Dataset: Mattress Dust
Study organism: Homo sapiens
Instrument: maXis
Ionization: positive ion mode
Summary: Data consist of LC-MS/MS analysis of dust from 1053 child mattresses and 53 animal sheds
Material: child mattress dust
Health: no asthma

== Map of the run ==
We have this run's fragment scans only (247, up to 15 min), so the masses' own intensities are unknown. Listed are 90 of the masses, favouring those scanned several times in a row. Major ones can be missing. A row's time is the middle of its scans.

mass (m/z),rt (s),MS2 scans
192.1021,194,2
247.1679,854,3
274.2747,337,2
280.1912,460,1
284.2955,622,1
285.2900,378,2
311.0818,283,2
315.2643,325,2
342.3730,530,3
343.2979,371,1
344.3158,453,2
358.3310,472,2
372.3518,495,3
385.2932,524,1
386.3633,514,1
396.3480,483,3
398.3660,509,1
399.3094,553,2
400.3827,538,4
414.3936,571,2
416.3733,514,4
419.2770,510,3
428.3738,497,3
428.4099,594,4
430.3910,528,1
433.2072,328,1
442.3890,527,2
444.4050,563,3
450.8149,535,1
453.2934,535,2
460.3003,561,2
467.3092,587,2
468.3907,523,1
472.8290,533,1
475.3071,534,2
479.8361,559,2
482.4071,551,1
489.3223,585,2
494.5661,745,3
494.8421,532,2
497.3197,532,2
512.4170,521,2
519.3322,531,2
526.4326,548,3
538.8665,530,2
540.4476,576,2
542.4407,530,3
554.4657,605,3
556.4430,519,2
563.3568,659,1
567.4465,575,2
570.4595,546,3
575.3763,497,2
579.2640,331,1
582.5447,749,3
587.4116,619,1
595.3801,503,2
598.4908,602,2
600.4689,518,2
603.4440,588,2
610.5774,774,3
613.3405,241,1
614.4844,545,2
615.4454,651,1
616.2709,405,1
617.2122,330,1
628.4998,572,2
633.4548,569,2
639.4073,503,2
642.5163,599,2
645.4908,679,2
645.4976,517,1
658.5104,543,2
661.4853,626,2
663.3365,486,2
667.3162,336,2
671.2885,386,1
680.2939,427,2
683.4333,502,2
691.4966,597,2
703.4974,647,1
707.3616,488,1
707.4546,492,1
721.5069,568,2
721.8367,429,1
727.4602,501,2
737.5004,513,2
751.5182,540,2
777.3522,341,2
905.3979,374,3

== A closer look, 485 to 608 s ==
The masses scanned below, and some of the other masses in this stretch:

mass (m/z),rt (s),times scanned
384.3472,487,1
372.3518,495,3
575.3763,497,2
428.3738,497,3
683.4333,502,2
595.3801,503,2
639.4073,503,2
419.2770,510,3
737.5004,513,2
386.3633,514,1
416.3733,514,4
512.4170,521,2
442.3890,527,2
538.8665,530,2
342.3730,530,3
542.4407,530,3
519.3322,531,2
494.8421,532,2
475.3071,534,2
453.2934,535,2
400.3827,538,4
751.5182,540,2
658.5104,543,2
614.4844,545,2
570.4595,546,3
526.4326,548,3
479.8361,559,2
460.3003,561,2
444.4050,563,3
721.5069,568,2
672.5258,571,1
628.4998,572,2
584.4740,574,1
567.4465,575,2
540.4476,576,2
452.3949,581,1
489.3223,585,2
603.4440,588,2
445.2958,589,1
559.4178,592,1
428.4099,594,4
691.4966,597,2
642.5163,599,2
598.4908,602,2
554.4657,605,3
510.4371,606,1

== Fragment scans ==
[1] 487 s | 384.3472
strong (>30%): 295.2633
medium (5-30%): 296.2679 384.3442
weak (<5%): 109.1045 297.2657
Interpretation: Composition C23H46NO3+; not identified further. Confidence 0.95.
Peaks:
295.2633 C19H35O2+ (loss of C4H11NO)
384.3442 C23H46NO3+ (precursor)

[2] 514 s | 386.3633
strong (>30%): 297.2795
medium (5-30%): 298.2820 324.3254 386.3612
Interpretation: Composition C23H48NO3+; not identified further. Confidence 0.91. Likely class: Fatty Acyls.
Peaks:
297.2795 C19H37O2+ (loss of C4H11NO)
324.3254 C21H42NO+ (loss of C2H6O2)
386.3612 C23H48NO3+ (precursor)

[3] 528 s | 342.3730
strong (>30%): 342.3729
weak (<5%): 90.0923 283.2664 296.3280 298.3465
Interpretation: Composition C22H48NO+; not identified further. Confidence 0.94. Likely class: Organonitrogen compounds.
Structure candidates for C22H48NO [M]+, most likely first:
0.43 2-hydroxyethyl-dimethyl-octadecylazanium, CCCCCCCCCCCCCCCCCC[N+](C)(C)CCO
0.13 1-hydroxyethyl-dimethyl-octadecylazanium, CCCCCCCCCCCCCCCCCC[N+](C)(C)C(C)O
0.04 2-hydroxyethyl-dimethyl-(16-methylheptadecyl)azanium, CC(C)CCCCCCCCCCCCCCC[N+](C)(C)CCO
0.04 2-hydroxyethyl-dimethyl-(2-methylheptadecyl)azanium, CCCCCCCCCCCCCCCC(C)C[N+](C)(C)CCO
0.36 none of these
Peaks:
90.0923 C4H12NO+
296.3280 C20H42N+ (loss of C2H6O)
298.3465 C20H44N+ (loss of C2H4O)
342.3729 C22H48NO+ (precursor)

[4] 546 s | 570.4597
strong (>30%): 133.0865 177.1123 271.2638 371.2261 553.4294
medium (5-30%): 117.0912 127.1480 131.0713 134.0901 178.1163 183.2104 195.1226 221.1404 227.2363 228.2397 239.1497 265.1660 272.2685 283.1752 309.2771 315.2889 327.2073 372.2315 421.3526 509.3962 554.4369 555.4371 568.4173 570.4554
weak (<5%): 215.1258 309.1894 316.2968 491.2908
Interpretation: Ion C29H64NO9+, likely [M+NH4]+ of C29H60O9; structure open. Confidence 0.99. Likely class: Organooxygen compounds.
Structure candidates for C29H60O9 [M+NH4]+, most likely first:
0.28 CCCCCCCCCCCCCOCCOCCOCCOCCOCCOCCOCCOCCO
0.10 CC(C)CCCCCCCCCCOCCOCCOCCOCCOCCOCCOCCOCCO
0.62 none of these
Peaks:
117.0912 C6H13O2+
127.1480 C9H19+
131.0713 C6H11O3+
133.0865 C6H13O3+
177.1123 C8H17O4+
183.2104 C13H27+
195.1226 C8H19O5+
215.1258 C11H19O4+
227.2363 C15H31O+
239.1497 C10H23O6+
265.1660 C12H25O6+
271.2638 C17H35O2+
283.1752 C12H27O7+
309.1894 C14H29O7+
309.2771 C20H37O2+
371.2261 C16H35O9+
421.3526 C23H49O6+
553.4294 C29H61O9+ (loss of NH3)
570.4554 C29H64NO9+ (precursor)

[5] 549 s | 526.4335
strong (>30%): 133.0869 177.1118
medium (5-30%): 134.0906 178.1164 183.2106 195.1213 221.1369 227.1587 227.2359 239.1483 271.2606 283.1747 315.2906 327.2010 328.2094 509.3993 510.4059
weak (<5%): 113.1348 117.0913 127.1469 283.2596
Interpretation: Ion C27H60NO8+, likely [M+NH4]+ of C27H56O8; structure open. Confidence 0.99. Likely class: Organooxygen compounds.
Structure candidates for C27H56O8 [M+NH4]+, most likely first:
0.23 CCCCCCCCCCCCCOCCOCCOCCOCCOCCOCCOCCO
0.15 CC(C)CCCCCCCCCCOCCOCCOCCOCCOCCOCCOCCO
0.62 none of these
Peaks:
117.0913 C6H13O2+
127.1469 C9H19+
183.2106 C13H27+
195.1213 C8H19O5+
227.2359 C15H31O+
239.1483 C10H23O6+
271.2606 C17H35O2+
283.1747 C12H27O7+
283.2596 C18H35O2+
327.2010 C14H31O8+
509.3993 C27H57O8+ (loss of NH3)

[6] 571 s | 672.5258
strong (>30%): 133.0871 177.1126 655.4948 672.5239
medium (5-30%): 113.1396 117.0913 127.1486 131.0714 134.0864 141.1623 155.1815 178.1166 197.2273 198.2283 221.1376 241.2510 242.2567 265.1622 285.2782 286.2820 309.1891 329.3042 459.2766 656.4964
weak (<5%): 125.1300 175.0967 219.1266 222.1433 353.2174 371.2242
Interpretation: [M+NH4]+ of C34H70O11; a weak lead is CCCCCCCCCCCCCCOCCOCCOCCOCCOCCOCCOCCOCCOCCOCCO or something close to it. Confidence 0.52. Likely class: Organooxygen compounds.
Peaks:
117.0913 C6H13O2+
127.1486 C9H19+
131.0714 C6H11O3+
133.0871 C6H13O3+
141.1623 C10H21+
175.0967 C8H15O4+
177.1126 C8H17O4+
197.2273 C14H29+
221.1376 C10H21O5+
241.2510 C16H33O+
265.1622 C12H25O6+
285.2782 C18H37O2+
309.1891 C14H29O7+
329.3042 C20H41O3+
353.2174 C16H33O8+
371.2242 C16H35O9+
459.2766 C20H43O11+
655.4948 C34H71O11+ (loss of NH3)
672.5239 C34H74NO11+ (precursor)

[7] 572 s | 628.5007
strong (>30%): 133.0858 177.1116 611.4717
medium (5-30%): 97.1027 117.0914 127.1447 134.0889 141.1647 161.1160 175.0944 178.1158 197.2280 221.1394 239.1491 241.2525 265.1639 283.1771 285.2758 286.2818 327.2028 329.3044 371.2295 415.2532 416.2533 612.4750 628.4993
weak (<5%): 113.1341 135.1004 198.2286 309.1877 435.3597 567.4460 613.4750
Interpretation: Ion C32H70NO10+, likely [M+NH4]+ of C32H66O10; structure open. Confidence 0.99. Likely class: Organooxygen compounds.
Structure candidates for C32H66O10 [M+NH4]+, most likely first:
0.49 CCCCCCCCCCCCCCOCCOCCOCCOCCOCCOCCOCCOCCOCCO
0.51 none of these
Peaks:
97.1027 C7H13+
113.1341 C8H17+
117.0914 C6H13O2+
133.0858 C6H13O3+
135.1004 C6H15O3+
141.1647 C10H21+
161.1160 C8H17O3+
175.0944 C8H15O4+
177.1116 C8H17O4+
197.2280 C14H29+
221.1394 C10H21O5+
239.1491 C10H23O6+
241.2525 C16H33O+
265.1639 C12H25O6+
283.1771 C12H27O7+
285.2758 C18H37O2+
327.2028 C14H31O8+
329.3044 C20H41O3+
371.2295 C16H35O9+
415.2532 C18H39O10+
416.2533 C17H38NO10+
567.4460 C30H63O9+ (loss of C2H7NO)
611.4717 C32H67O10+ (loss of NH3)
628.4993 C32H70NO10+ (precursor)

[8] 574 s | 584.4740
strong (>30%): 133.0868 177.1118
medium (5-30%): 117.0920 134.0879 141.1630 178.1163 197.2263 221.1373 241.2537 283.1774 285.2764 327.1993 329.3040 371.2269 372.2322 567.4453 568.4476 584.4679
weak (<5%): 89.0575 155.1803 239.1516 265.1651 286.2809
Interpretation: [M+NH4]+ of C30H62O9; a weak lead is CCCCCCCCCCCCCCOCCOCCOCCOCCOCCOCCOCCOCCO or something close to it. Confidence 0.52. Likely class: Organooxygen compounds.
Peaks:
117.0920 C6H13O2+
133.0868 C6H13O3+
141.1630 C10H21+
155.1803 C11H23+
177.1118 C8H17O4+
197.2263 C14H29+
221.1373 C10H21O5+
241.2537 C16H33O+
265.1651 C12H25O6+
285.2764 C18H37O2+
327.1993 C14H31O8+
371.2269 C16H35O9+
567.4453 C30H63O9+ (loss of NH3)
584.4679 C30H66NO9+ (precursor)

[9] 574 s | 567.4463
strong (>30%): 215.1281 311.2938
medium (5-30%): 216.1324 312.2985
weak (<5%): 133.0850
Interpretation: Elutes with scan 8, and together they fit one molecule, C30H62O9, as [M+NH4]+ there and [M+H]+ here. That would make the ion C30H63O9+.
Structure candidates for C30H62O9 [M+H]+, most likely first:
0.39 CCCCCCCCCCCCCCOCCOCCOCCOCCOCCOCCOCCOCCO
0.61 none of these
Peaks:
133.0850 C6H13O3+
215.1281 C11H19O4+
311.2938 C20H39O2+

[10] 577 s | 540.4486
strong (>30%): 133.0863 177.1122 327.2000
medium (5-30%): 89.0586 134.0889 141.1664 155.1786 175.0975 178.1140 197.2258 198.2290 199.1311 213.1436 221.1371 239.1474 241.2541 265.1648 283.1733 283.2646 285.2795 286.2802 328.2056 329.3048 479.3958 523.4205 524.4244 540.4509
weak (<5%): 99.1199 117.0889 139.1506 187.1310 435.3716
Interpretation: Ion C28H62NO8+, likely [M+NH4]+ of C28H58O8; structure open. Confidence 0.83. Likely class: Organooxygen compounds. A better scan would help confirm this.
Structure candidates for C28H58O8 [M+NH4]+, most likely first:
0.36 CCCCCCCCCCCCCCOCCOCCOCCOCCOCCOCCOCCO
0.64 none of these
Peaks:
155.1786 C11H23+
175.0975 C8H15O4+
187.1310 C10H19O3+
197.2258 C14H29+
199.1311 C11H19O3+
239.1474 C10H23O6+
241.2541 C16H33O+
265.1648 C12H25O6+
283.1733 C12H27O7+
283.2646 C18H35O2+
285.2795 C18H37O2+
327.2000 C14H31O8+
479.3958 C26H55O7+ (loss of C2H7NO)
523.4205 C28H59O8+ (loss of NH3)
540.4509 C28H62NO8+ (precursor)

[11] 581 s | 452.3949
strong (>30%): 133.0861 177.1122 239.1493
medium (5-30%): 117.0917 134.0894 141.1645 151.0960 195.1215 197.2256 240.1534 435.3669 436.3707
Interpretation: Ion C24H54NO6+, likely [M+NH4]+ of C24H50O6; structure open. Confidence 0.92. Likely class: Organooxygen compounds.
Structure candidates for C24H50O6 [M+NH4]+, most likely first:
0.43 CCCCCCCCCCCCCCOCCOCCOCCOCCOCCO
0.05 CCCCCCCCCCCCC(C)OCCOCCOCCOCCOCCO (in silico)
0.52 none of these
Peaks:
117.0917 C6H13O2+
141.1645 C10H21+
151.0960 C6H15O4+
195.1215 C8H19O5+
197.2256 C14H29+
239.1493 C10H23O6+
435.3669 C24H51O6+ (loss of NH3)

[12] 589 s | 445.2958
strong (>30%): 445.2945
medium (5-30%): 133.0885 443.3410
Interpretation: Tentative composition C27H41O5+. This ion alone may not settle the call.

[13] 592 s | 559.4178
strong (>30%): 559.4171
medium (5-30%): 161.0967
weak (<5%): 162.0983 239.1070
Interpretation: Tentative composition C29H60NaO8+. Confidence 0.72. Likely class: Organooxygen compounds. A better scan would help confirm this.
Structure candidates for C29H60O8 [M+Na]+, most likely first:
0.23 CCCCCCCCCCCCCOCCOCCOCCOCCOCCOCCOCCOCC
0.09 CCCCCCCCCCCCCCCOCCOCCOCCOCCOCCOCCOCCO
0.68 none of these
Peaks:
161.0967 C11H13O+
559.4171 C29H60NaO8+ (precursor)

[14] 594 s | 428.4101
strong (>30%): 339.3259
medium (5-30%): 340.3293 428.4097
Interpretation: Ion C26H54NO3+, likely [M]+ of C26H54NO3; structure open. Confidence 0.81.
Structure candidates for C26H54NO3 [M]+, most likely first:
0.17 CCCCCCCCCCCCCCCCCCCC(=O)OCC[N+](C)(C)CCO (in silico)
0.83 none of these
Peaks:
339.3259 C22H43O2+ (loss of C4H11NO)
428.4097 C26H54NO3+ (precursor)

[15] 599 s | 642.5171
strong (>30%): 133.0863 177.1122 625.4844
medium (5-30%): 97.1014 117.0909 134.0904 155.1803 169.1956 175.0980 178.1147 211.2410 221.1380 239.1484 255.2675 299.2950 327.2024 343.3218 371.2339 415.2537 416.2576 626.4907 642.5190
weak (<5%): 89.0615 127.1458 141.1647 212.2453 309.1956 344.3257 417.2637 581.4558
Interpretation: Ion C33H72NO10+, likely [M+NH4]+ of C33H68O10; structure open. Confidence 0.99. Likely class: Organooxygen compounds.
Structure candidates for C33H68O10 [M+NH4]+, most likely first:
0.45 CCCCCCCCCCCCCCCOCCOCCOCCOCCOCCOCCOCCOCCOCCO
0.55 none of these
Peaks:
89.0615 C4H9O2+
97.1014 C7H13+
117.0909 C6H13O2+
133.0863 C6H13O3+
141.1647 C10H21+
155.1803 C11H23+
169.1956 C12H25+
175.0980 C8H15O4+
177.1122 C8H17O4+
211.2410 C15H31+
221.1380 C10H21O5+
239.1484 C10H23O6+
255.2675 C17H35O+
299.2950 C19H39O2+
327.2024 C14H31O8+
343.3218 C21H43O3+
415.2537 C18H39O10+
581.4558 C31H65O9+ (loss of C2H7NO)
625.4844 C33H69O10+ (loss of NH3)
642.5190 C33H72NO10+ (precursor)

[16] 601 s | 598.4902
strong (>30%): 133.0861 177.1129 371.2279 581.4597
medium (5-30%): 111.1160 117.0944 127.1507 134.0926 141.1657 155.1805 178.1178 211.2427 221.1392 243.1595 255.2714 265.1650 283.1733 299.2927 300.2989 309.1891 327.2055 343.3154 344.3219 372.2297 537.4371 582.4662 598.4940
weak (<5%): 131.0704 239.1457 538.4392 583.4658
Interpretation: [M+NH4]+ of C31H64O9; a weak lead is CCCCCCCCCCCCCCCOCCOCCOCCOCCOCCOCCOCCOCCO or something close to it. Confidence 0.51. Likely class: Organooxygen compounds.
Structure candidates for C31H64O9 [M+NH4]+, most likely first:
0.41 CCCCCCCCCCCCCCCOCCOCCOCCOCCOCCOCCOCCOCCO
0.59 none of these
Peaks:
111.1160 C8H15+
131.0704 C6H11O3+
155.1805 C11H23+
211.2427 C15H31+
239.1457 C17H19O+
243.1595 C13H23O4+
265.1650 C12H25O6+
283.1733 C12H27O7+
299.2927 C19H39O2+
309.1891 C14H29O7+
371.2279 C16H35O9+
537.4371 C29H61O8+ (loss of C2H7NO)
581.4597 C31H65O9+ (loss of NH3)
598.4940 C31H68NO9+ (precursor)

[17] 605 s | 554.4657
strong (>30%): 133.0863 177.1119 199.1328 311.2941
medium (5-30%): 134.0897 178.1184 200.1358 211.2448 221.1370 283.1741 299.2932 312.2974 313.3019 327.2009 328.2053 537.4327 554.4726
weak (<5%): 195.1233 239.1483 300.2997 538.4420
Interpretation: Ion C29H64NO8+, likely [M+NH4]+ of C29H60O8; structure open. Confidence 0.93. Likely class: Organooxygen compounds. A better scan would help confirm this.
Structure candidates for C29H60O8 [M+NH4]+, most likely first:
0.49 CCCCCCCCCCCCCCCOCCOCCOCCOCCOCCOCCOCCO
0.51 none of these
Peaks:
195.1233 C8H19O5+
199.1328 C11H19O3+
239.1483 C10H23O6+
283.1741 C12H27O7+
299.2932 C19H39O2+
327.2009 C14H31O8+
537.4327 C29H61O8+ (loss of NH3)

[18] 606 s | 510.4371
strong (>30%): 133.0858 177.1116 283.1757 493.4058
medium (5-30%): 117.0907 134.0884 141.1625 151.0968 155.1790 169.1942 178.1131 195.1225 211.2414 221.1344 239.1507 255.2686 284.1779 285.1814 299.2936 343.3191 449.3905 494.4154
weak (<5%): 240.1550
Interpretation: Ion C27H60NO7+, likely [M+NH4]+ of C27H56O7; structure open. Confidence 0.95. Likely class: Organooxygen compounds.
Structure candidates for C27H56O7 [M+NH4]+, most likely first:
0.45 CCCCCCCCCCCCCCCOCCOCCOCCOCCOCCOCCO
0.55 none of these
Peaks:
117.0907 C6H13O2+
141.1625 C10H21+
151.0968 C6H15O4+
155.1790 C11H23+
169.1942 C12H25+
195.1225 C8H19O5+
211.2414 C15H31+
239.1507 C10H23O6+
255.2686 C17H35O+
283.1757 C12H27O7+
493.4058 C27H57O7+ (loss of NH3)

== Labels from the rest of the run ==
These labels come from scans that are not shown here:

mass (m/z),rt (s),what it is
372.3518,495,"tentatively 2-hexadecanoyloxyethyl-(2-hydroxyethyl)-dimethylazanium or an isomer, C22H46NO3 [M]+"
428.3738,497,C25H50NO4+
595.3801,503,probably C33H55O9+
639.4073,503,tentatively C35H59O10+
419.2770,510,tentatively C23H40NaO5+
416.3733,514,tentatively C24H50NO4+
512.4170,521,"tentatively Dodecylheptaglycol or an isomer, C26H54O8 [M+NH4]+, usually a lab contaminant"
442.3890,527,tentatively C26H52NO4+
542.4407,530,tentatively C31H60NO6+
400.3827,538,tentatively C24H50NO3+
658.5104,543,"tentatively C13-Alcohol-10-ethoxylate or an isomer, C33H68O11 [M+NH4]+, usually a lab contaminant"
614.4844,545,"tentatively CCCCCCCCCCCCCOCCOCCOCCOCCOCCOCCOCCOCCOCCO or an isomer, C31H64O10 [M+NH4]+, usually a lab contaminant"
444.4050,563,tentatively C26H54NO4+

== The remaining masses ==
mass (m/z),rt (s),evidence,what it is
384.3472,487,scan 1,C23H46NO3+
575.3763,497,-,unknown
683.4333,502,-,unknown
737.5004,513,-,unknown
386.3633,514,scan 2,C23H48NO3+
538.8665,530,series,"likely an ethoxylated polymer, one of a series 44.026 Da apart in neutral mass"
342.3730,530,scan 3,C22H48NO+
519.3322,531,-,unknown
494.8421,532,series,"likely an ethoxylated polymer, one of a series 44.026 Da apart in neutral mass"
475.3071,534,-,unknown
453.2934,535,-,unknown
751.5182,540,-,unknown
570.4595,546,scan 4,"probably C29H60O9 [M+NH4]+, in a PEG-type series, so probably a contaminant"
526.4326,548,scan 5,"probably C27H56O8 [M+NH4]+, in a PEG-type series, so probably a contaminant"
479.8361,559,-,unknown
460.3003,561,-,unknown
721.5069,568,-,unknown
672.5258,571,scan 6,"tentatively CCCCCCCCCCCCCCOCCOCCOCCOCCOCCOCCOCCOCCOCCOCCO or an isomer, C34H70O11 [M+NH4]+, usually a lab contaminant"
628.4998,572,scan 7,probably C32H66O10 [M+NH4]+
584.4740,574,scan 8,"tentatively CCCCCCCCCCCCCCOCCOCCOCCOCCOCCOCCOCCOCCO or an isomer, C30H62O9 [M+NH4]+, usually a lab contaminant"
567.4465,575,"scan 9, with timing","probably [M+H]+ of the molecule that gives 584.4740 (tentatively CCCCCCCCCCCCCCOCCOCCOCCOCCOCCOCCOCCOCCO or an isomer), usually a lab contaminant"
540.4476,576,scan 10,probably C28H58O8 [M+NH4]+
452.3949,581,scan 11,probably C24H50O6 [M+NH4]+
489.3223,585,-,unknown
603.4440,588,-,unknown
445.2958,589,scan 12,tentatively C27H41O5+
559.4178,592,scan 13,tentatively C29H60NaO8+
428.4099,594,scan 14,probably C26H54NO3 [M]+
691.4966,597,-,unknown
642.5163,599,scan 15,probably C33H68O10 [M+NH4]+
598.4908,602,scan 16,"tentatively CCCCCCCCCCCCCCCOCCOCCOCCOCCOCCOCCOCCOCCO or an isomer, C31H64O9 [M+NH4]+, usually a lab contaminant"
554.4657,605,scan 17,probably C29H60O8 [M+NH4]+
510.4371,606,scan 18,probably C27H56O7 [M+NH4]+

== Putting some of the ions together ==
- At 574 s, 2 masses probably come from one molecule, tentatively CCCCCCCCCCCCCCOCCOCCOCCOCCOCCOCCOCCOCCO or an isomer (C30H62O9), usually a lab contaminant: 584.4740 [M+NH4]+ and 567.4465 [M+H]+.